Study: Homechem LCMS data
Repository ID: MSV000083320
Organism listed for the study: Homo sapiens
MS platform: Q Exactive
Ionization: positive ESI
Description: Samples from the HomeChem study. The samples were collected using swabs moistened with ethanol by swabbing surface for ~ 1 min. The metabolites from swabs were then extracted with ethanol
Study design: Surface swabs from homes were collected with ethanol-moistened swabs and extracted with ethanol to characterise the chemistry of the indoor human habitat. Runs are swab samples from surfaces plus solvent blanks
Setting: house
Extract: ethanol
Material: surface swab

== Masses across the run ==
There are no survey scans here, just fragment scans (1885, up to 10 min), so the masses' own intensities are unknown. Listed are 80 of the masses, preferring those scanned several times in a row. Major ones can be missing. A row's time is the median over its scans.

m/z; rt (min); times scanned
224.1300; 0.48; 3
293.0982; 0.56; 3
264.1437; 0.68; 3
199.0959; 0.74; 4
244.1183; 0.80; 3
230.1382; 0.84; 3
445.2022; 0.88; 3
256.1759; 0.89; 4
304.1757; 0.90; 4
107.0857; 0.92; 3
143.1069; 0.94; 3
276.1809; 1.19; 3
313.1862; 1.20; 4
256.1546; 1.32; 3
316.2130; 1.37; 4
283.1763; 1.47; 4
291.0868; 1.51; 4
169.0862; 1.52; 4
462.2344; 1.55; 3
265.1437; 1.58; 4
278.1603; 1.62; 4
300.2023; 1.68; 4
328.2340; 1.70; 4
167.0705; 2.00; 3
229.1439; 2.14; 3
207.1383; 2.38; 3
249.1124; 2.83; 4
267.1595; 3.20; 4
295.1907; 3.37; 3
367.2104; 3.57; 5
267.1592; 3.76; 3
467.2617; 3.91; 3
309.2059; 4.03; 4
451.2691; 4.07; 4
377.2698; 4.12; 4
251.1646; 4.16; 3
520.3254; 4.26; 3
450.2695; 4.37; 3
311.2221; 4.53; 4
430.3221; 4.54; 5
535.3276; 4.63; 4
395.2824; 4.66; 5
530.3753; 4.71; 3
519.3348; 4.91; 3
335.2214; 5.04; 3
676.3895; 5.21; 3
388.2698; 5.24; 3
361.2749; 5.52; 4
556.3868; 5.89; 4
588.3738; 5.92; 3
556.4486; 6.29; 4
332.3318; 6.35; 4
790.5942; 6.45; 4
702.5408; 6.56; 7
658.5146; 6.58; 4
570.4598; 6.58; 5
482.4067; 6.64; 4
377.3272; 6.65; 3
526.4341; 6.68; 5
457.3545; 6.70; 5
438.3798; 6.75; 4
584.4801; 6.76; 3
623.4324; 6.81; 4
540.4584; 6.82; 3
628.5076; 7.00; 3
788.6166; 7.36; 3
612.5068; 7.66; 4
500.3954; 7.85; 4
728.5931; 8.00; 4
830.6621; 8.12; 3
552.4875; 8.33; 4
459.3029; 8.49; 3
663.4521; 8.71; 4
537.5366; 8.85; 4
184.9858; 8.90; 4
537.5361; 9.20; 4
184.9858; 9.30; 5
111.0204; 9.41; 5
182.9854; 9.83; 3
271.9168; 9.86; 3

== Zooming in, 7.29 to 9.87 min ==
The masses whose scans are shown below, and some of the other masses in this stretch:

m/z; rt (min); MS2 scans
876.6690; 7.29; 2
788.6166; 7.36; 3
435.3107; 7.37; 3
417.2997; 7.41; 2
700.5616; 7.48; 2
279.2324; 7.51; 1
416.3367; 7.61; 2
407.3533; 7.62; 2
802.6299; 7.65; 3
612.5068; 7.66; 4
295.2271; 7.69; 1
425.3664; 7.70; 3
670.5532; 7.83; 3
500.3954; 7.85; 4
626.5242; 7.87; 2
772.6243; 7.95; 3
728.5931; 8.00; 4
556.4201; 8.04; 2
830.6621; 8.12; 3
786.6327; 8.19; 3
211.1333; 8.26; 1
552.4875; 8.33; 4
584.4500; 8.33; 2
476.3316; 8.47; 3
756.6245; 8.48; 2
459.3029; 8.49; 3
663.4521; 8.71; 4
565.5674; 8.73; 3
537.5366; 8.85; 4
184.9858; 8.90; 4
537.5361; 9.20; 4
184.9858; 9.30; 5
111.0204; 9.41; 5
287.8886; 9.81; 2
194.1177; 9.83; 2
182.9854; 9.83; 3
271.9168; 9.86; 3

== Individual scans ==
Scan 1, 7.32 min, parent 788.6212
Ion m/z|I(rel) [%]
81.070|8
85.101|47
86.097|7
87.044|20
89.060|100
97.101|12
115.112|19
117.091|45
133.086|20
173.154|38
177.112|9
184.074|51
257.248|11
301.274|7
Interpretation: Lipid: PC 36:1 (C44H86NO8P, [M+H]+).
Annotated peaks:
- 81.070: C6H9+
- 85.101: C6H13+
- 86.097: C5H12N+
- 87.044: C4H7O2+
- 97.101: C7H13+
- 115.112: C7H15O+
- 117.091: C6H13O2+
- 173.154: C10H21O2+
- 184.074: C5H15NO4P+
- 257.248: C16H33O2+
- 301.274: C18H37O3+

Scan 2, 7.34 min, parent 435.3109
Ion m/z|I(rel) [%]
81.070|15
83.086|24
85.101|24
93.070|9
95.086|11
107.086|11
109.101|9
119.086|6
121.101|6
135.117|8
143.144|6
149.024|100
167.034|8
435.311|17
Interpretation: Tentative composition C26H43O5+. This ion alone may not settle the call.
Annotated peaks:
- 81.070: C6H9+
- 83.086: C6H11+
- 85.101: C6H13+
- 93.070: C7H9+
- 95.086: C7H11+
- 107.086: C8H11+
- 109.101: C8H13+
- 119.086: C9H11+
- 121.101: C9H13+
- 135.117: C10H15+
- 143.144: C9H19O+
- 149.024: C8H5O3+
- 167.034: C8H7O4+
- 435.311: C26H43O5+ precursor

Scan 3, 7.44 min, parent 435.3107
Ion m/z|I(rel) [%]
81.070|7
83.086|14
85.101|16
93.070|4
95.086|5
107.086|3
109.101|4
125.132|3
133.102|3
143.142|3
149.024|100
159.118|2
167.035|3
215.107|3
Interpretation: Tentative composition C26H43O5+. This ion alone may not settle the call.
Annotated peaks:
- 81.070: C6H9+
- 83.086: C6H11+
- 85.101: C6H13+
- 95.086: C7H11+
- 149.024: C8H5O3+

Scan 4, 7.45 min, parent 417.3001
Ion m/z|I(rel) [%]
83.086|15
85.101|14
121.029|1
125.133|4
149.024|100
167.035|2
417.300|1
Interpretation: Tentative composition C26H41O4+.
Annotated peaks:
- 83.086: C6H11+
- 85.101: C6H13+
- 125.133: C9H17+
- 149.024: C8H5O3+
- 417.300: C26H41O4+ precursor

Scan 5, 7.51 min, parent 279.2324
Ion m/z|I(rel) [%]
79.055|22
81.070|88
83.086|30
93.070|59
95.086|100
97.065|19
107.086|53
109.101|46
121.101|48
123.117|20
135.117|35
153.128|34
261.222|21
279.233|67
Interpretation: The ion is C18H31O2+. Class: Fatty Acyls.
Annotated peaks:
- 79.055: C6H7+
- 81.070: C6H9+ loss of C12H22O2
- 83.086: C6H11+ loss of C12H20O2
- 93.070: C7H9+ loss of C11H22O2
- 95.086: C7H11+ loss of C11H20O2
- 97.065: C6H9O+ loss of C12H22O
- 107.086: C8H11+ loss of C10H20O2
- 109.101: C8H13+ loss of C10H18O2
- 121.101: C9H13+ loss of C9H18O2
- 123.117: C9H15+ loss of C9H16O2
- 135.117: C10H15+ loss of C8H16O2
- 153.128: C10H17O+ loss of C8H14O
- 261.222: C18H29O+ loss of H2O
- 279.233: C18H31O2+ precursor

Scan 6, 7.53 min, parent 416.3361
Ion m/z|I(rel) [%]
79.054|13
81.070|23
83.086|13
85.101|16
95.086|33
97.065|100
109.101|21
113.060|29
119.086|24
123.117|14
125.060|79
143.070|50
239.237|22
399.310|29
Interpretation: Ion C23H46NO5+, likely [M+NH4]+ of C23H42O5; structure open. Class: Fatty Acyls.
Annotated peaks:
- 79.054: C6H7+
- 81.070: C6H9+
- 83.086: C6H11+
- 85.101: C6H13+
- 95.086: C7H11+
- 97.065: C6H9O+
- 109.101: C8H13+
- 113.060: C6H9O2+
- 119.086: C9H11+
- 123.117: C9H15+
- 125.060: C7H9O2+
- 143.070: C7H11O3+
- 239.237: C16H31O+ loss of C7H15NO4
- 399.310: C23H43O5+ loss of NH3

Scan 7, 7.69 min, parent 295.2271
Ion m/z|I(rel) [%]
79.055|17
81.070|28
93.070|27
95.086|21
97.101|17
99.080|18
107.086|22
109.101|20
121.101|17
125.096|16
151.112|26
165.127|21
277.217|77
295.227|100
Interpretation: The ion is C18H31O3+. Class: Fatty Acyls.
Annotated peaks:
- 79.055: C6H7+
- 81.070: C6H9+
- 93.070: C7H9+
- 95.086: C7H11+
- 97.101: C7H13+ loss of C11H18O3
- 99.080: C6H11O+ loss of C12H20O2
- 107.086: C8H11+ loss of C10H20O3
- 109.101: C8H13+ loss of C10H18O3
- 121.101: C9H13+ loss of C9H18O3
- 125.096: C8H13O+ loss of C10H18O2
- 151.112: C10H15O+ loss of C8H16O2
- 165.127: C11H17O+ loss of C7H14O2
- 277.217: C18H29O2+ loss of H2O
- 295.227: C18H31O3+ precursor

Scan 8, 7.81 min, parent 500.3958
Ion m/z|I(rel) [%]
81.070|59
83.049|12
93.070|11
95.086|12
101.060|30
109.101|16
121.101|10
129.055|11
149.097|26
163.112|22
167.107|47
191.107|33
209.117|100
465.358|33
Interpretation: Ion C28H54NO6+, likely [M+NH4]+ of C28H50O6; structure open.
Annotated peaks:
- 81.070: C6H9+
- 83.049: C5H7O+
- 93.070: C7H9+
- 95.086: C7H11+
- 101.060: C5H9O2+
- 109.101: C8H13+
- 121.101: C9H13+
- 129.055: C6H9O3+
- 149.097: C10H13O+
- 163.112: C11H15O+
- 167.107: C10H15O2+
- 191.107: C12H15O2+
- 209.117: C12H17O3+
- 465.358: C28H49O5+ loss of H2O + NH3

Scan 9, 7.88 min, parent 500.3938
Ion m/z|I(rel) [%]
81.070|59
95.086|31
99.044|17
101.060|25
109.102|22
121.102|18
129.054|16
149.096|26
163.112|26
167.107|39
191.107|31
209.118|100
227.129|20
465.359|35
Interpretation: Ion C28H54NO6+, likely [M+NH4]+ of C28H50O6; structure open.
Annotated peaks:
- 81.070: C6H9+
- 95.086: C7H11+
- 99.044: C5H7O2+
- 101.060: C5H9O2+
- 109.102: C8H13+
- 121.102: C9H13+
- 129.054: C6H9O3+
- 149.096: C10H13O+
- 163.112: C11H15O+
- 167.107: C10H15O2+
- 191.107: C12H15O2+
- 209.118: C12H17O3+
- 227.129: C12H19O4+
- 465.359: C28H49O5+ loss of H2O + NH3

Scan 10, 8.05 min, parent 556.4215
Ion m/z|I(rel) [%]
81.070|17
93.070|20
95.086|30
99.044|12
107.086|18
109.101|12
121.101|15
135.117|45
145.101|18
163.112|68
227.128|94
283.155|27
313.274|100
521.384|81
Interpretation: Ion C31H58NO7+, likely [M+NH4]+ of C31H54O7; structure open. Class: Glycerolipids.
Annotated peaks:
- 81.070: C6H9+
- 93.070: C7H9+
- 95.086: C7H11+
- 99.044: C5H7O2+
- 107.086: C8H11+
- 109.101: C8H13+
- 121.101: C9H13+
- 135.117: C10H15+
- 145.101: C11H13+
- 163.112: C11H15O+
- 227.128: C12H19O4+
- 283.155: C15H23O5+
- 313.274: C19H37O3+
- 521.384: C31H53O6+ loss of H2O + NH3

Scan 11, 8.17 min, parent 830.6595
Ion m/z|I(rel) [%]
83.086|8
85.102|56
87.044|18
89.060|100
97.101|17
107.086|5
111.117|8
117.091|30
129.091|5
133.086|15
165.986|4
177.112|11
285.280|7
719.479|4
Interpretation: Ion C43H92NO13+, likely [M+NH4]+ of C43H88O13; structure open. Class: Organooxygen compounds.
Annotated peaks:
- 83.086: C6H11+
- 85.102: C6H13+
- 87.044: C4H7O2+
- 89.060: C4H9O2+
- 97.101: C7H13+
- 107.086: C8H11+
- 111.117: C8H15+
- 117.091: C6H13O2+
- 129.091: C7H13O2+
- 133.086: C6H13O3+
- 177.112: C8H17O4+
- 285.280: C18H37O2+

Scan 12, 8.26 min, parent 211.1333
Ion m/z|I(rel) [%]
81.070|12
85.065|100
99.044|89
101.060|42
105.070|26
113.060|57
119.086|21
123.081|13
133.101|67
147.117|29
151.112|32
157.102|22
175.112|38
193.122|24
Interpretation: The ion is C12H19O3+.
Annotated peaks:
- 81.070: C6H9+ loss of C6H10O3
- 85.065: C5H9O+ loss of C7H10O2
- 99.044: C5H7O2+ loss of C7H12O
- 101.060: C5H9O2+ loss of C7H10O
- 105.070: C8H9+ loss of C4H10O3
- 113.060: C6H9O2+ loss of C6H10O
- 119.086: C9H11+ loss of C3H8O3
- 123.081: C8H11O+ loss of C4H8O2
- 133.101: C10H13+ loss of C2H6O3
- 147.117: C11H15+ loss of CH2O2 + H2O
- 151.112: C10H15O+ loss of C2H4O2
- 157.102: C12H13+ loss of 3 H2O
- 175.112: C12H15O+ loss of 2 H2O
- 193.122: C12H17O2+ loss of H2O

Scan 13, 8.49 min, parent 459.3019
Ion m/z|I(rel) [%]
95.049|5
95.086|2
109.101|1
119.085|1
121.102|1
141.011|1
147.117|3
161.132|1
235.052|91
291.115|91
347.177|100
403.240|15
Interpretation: Ion C28H44O3P+, likely [M+H]+ of C28H43O3P; structure open. Class: Benzene and substituted derivatives.
Annotated peaks:
- 235.052: C12H12O3P+
- 291.115: C16H20O3P+ loss of C12H24
- 347.177: C20H28O3P+ loss of C8H16
- 403.240: C24H36O3P+ loss of C4H8
Chance of each structure for C28H43O3P [M+H]+:
- bis(2,4-ditert-butylphenyl) hydrogen phosphite, CC(C)(C)c1ccc(OP(O)Oc2ccc(C(C)(C)C)cc2C(C)(C)C)c(C(C)(C)C)c1, p=0.49
- bis(3,5-ditert-butylphenyl) hydrogen phosphite, CC(C)(C)c1cc(OP(O)Oc2cc(C(C)(C)C)cc(C(C)(C)C)c2)cc(C(C)(C)C)c1, p=0.03
- bis(3,4-ditert-butylphenyl) hydrogen phosphite, CC(C)(C)c1ccc(OP(O)Oc2ccc(C(C)(C)C)c(C(C)(C)C)c2)cc1C(C)(C)C, p=0.03
- other, p=0.45

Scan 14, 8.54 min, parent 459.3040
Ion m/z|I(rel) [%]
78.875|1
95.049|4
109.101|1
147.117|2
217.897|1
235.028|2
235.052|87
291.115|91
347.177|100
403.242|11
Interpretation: Ion C28H44O3P+, likely [M+H]+ of C28H43O3P; structure open. Class: Benzene and substituted derivatives.
Annotated peaks:
- 235.052: C12H12O3P+
- 291.115: C16H20O3P+ loss of C12H24
- 347.177: C20H28O3P+ loss of C8H16
Chance of each structure for C28H43O3P [M+H]+:
- bis(2,4-ditert-butylphenyl) hydrogen phosphite, CC(C)(C)c1ccc(OP(O)Oc2ccc(C(C)(C)C)cc2C(C)(C)C)c(C(C)(C)C)c1, p=0.49
- bis(3,5-ditert-butylphenyl) hydrogen phosphite, CC(C)(C)c1cc(OP(O)Oc2cc(C(C)(C)C)cc(C(C)(C)C)c2)cc(C(C)(C)C)c1, p=0.03
- bis(3,4-ditert-butylphenyl) hydrogen phosphite, CC(C)(C)c1ccc(OP(O)Oc2ccc(C(C)(C)C)c(C(C)(C)C)c2)cc1C(C)(C)C, p=0.03
- other, p=0.45

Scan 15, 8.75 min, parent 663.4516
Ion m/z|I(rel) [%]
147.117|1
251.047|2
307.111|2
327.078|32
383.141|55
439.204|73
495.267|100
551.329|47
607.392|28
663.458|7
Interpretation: [M+H]+ of C42H63O4P: Tris(2,4-di-tert-butylphenyl)phosphate, CC(C)(C)c1ccc(OP(=O)(Oc2ccc(C(C)(C)C)cc2C(C)(C)C)Oc2ccc(C(C)(C)C)cc2C(C)(C)C)c(C(C)(C)C)c1. Class: Organic phosphoric acids and derivatives.
Annotated peaks:
- 327.078: C18H16O4P+
- 383.141: C22H24O4P+
- 439.204: C26H32O4P+
- 495.267: C30H40O4P+ loss of C12H24
- 551.329: C34H48O4P+ loss of C8H16
- 607.392: C38H56O4P+ loss of C4H8
- 663.458: C42H64O4P+ precursor
Chance of each structure for C42H63O4P [M+H]+:
- Tris(2,4-di-tert-butylphenyl)phosphate, CC(C)(C)c1ccc(OP(=O)(Oc2ccc(C(C)(C)C)cc2C(C)(C)C)Oc2ccc(C(C)(C)C)cc2C(C)(C)C)c(C(C)(C)C)c1, p=0.90
- other, p=0.10

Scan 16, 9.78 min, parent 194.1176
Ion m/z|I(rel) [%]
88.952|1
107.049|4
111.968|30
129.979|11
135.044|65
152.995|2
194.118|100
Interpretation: The ion is C11H16NO2+.
Annotated peaks:
- 107.049: C7H7O+ loss of C4H9NO
- 135.044: C8H7O2+ loss of C3H9N
- 194.118: C11H16NO2+ precursor
Chance of each structure for C11H16NO2 [M]+:
- (4-carboxyphenyl)methyl-trimethylazanium, C[N+](C)(C)Cc1ccc(C(=O)O)cc1, p=0.32
- other, p=0.68

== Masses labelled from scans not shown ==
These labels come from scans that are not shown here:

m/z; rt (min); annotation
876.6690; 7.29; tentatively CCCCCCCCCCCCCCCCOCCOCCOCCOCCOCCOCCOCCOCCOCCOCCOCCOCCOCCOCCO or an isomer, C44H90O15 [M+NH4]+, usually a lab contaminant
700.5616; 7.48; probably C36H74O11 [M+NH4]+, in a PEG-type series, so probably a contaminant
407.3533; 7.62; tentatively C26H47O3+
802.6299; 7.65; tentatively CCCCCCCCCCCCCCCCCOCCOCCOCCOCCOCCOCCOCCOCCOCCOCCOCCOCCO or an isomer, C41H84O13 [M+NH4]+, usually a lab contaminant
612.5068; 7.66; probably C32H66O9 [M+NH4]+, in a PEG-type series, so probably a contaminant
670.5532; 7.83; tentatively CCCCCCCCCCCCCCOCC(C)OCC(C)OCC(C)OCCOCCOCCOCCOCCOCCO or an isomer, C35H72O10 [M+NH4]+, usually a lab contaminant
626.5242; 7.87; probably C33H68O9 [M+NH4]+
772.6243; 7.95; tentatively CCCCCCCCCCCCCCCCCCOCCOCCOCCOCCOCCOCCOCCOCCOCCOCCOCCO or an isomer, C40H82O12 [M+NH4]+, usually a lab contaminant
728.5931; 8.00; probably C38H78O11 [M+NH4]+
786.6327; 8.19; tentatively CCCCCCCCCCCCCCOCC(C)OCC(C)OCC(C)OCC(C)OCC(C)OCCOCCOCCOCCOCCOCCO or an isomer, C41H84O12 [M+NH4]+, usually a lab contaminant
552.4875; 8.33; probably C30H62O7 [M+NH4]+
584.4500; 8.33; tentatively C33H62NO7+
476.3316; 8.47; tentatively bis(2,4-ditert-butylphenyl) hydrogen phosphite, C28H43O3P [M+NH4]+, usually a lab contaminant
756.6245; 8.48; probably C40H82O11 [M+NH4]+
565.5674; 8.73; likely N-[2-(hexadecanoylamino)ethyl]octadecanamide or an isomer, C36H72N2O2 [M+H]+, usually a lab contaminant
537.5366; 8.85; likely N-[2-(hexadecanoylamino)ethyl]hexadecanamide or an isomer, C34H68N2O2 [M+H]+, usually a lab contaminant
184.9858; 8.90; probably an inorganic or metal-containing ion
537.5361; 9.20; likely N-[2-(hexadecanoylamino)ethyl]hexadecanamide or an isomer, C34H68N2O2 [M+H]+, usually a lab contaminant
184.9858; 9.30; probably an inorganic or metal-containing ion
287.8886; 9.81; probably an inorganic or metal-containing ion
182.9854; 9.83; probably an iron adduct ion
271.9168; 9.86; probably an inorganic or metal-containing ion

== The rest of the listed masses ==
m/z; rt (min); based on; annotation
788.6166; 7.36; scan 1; PC 36:1, C44H86NO8P [M+H]+
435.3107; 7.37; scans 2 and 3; tentatively C26H43O5+
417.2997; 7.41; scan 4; tentatively C26H41O4+
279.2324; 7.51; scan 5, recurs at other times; C18H31O2+ (perhaps background, or a peak's tail)
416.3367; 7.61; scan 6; probably C23H42O5 [M+NH4]+
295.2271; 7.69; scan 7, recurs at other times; C18H31O3+ (perhaps background, or a peak's tail)
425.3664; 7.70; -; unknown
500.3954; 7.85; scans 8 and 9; probably C28H50O6 [M+NH4]+
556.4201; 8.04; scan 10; probably C31H54O7 [M+NH4]+
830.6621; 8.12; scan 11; probably C43H88O13 [M+NH4]+
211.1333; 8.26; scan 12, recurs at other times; C12H19O3+ (perhaps background, or a peak's tail)
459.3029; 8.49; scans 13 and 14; probably C28H43O3P [M+H]+
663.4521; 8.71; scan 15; Tris(2,4-di-tert-butylphenyl)phosphate, C42H63O4P [M+H]+, usually a lab contaminant
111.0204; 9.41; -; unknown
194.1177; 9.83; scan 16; C11H16NO2+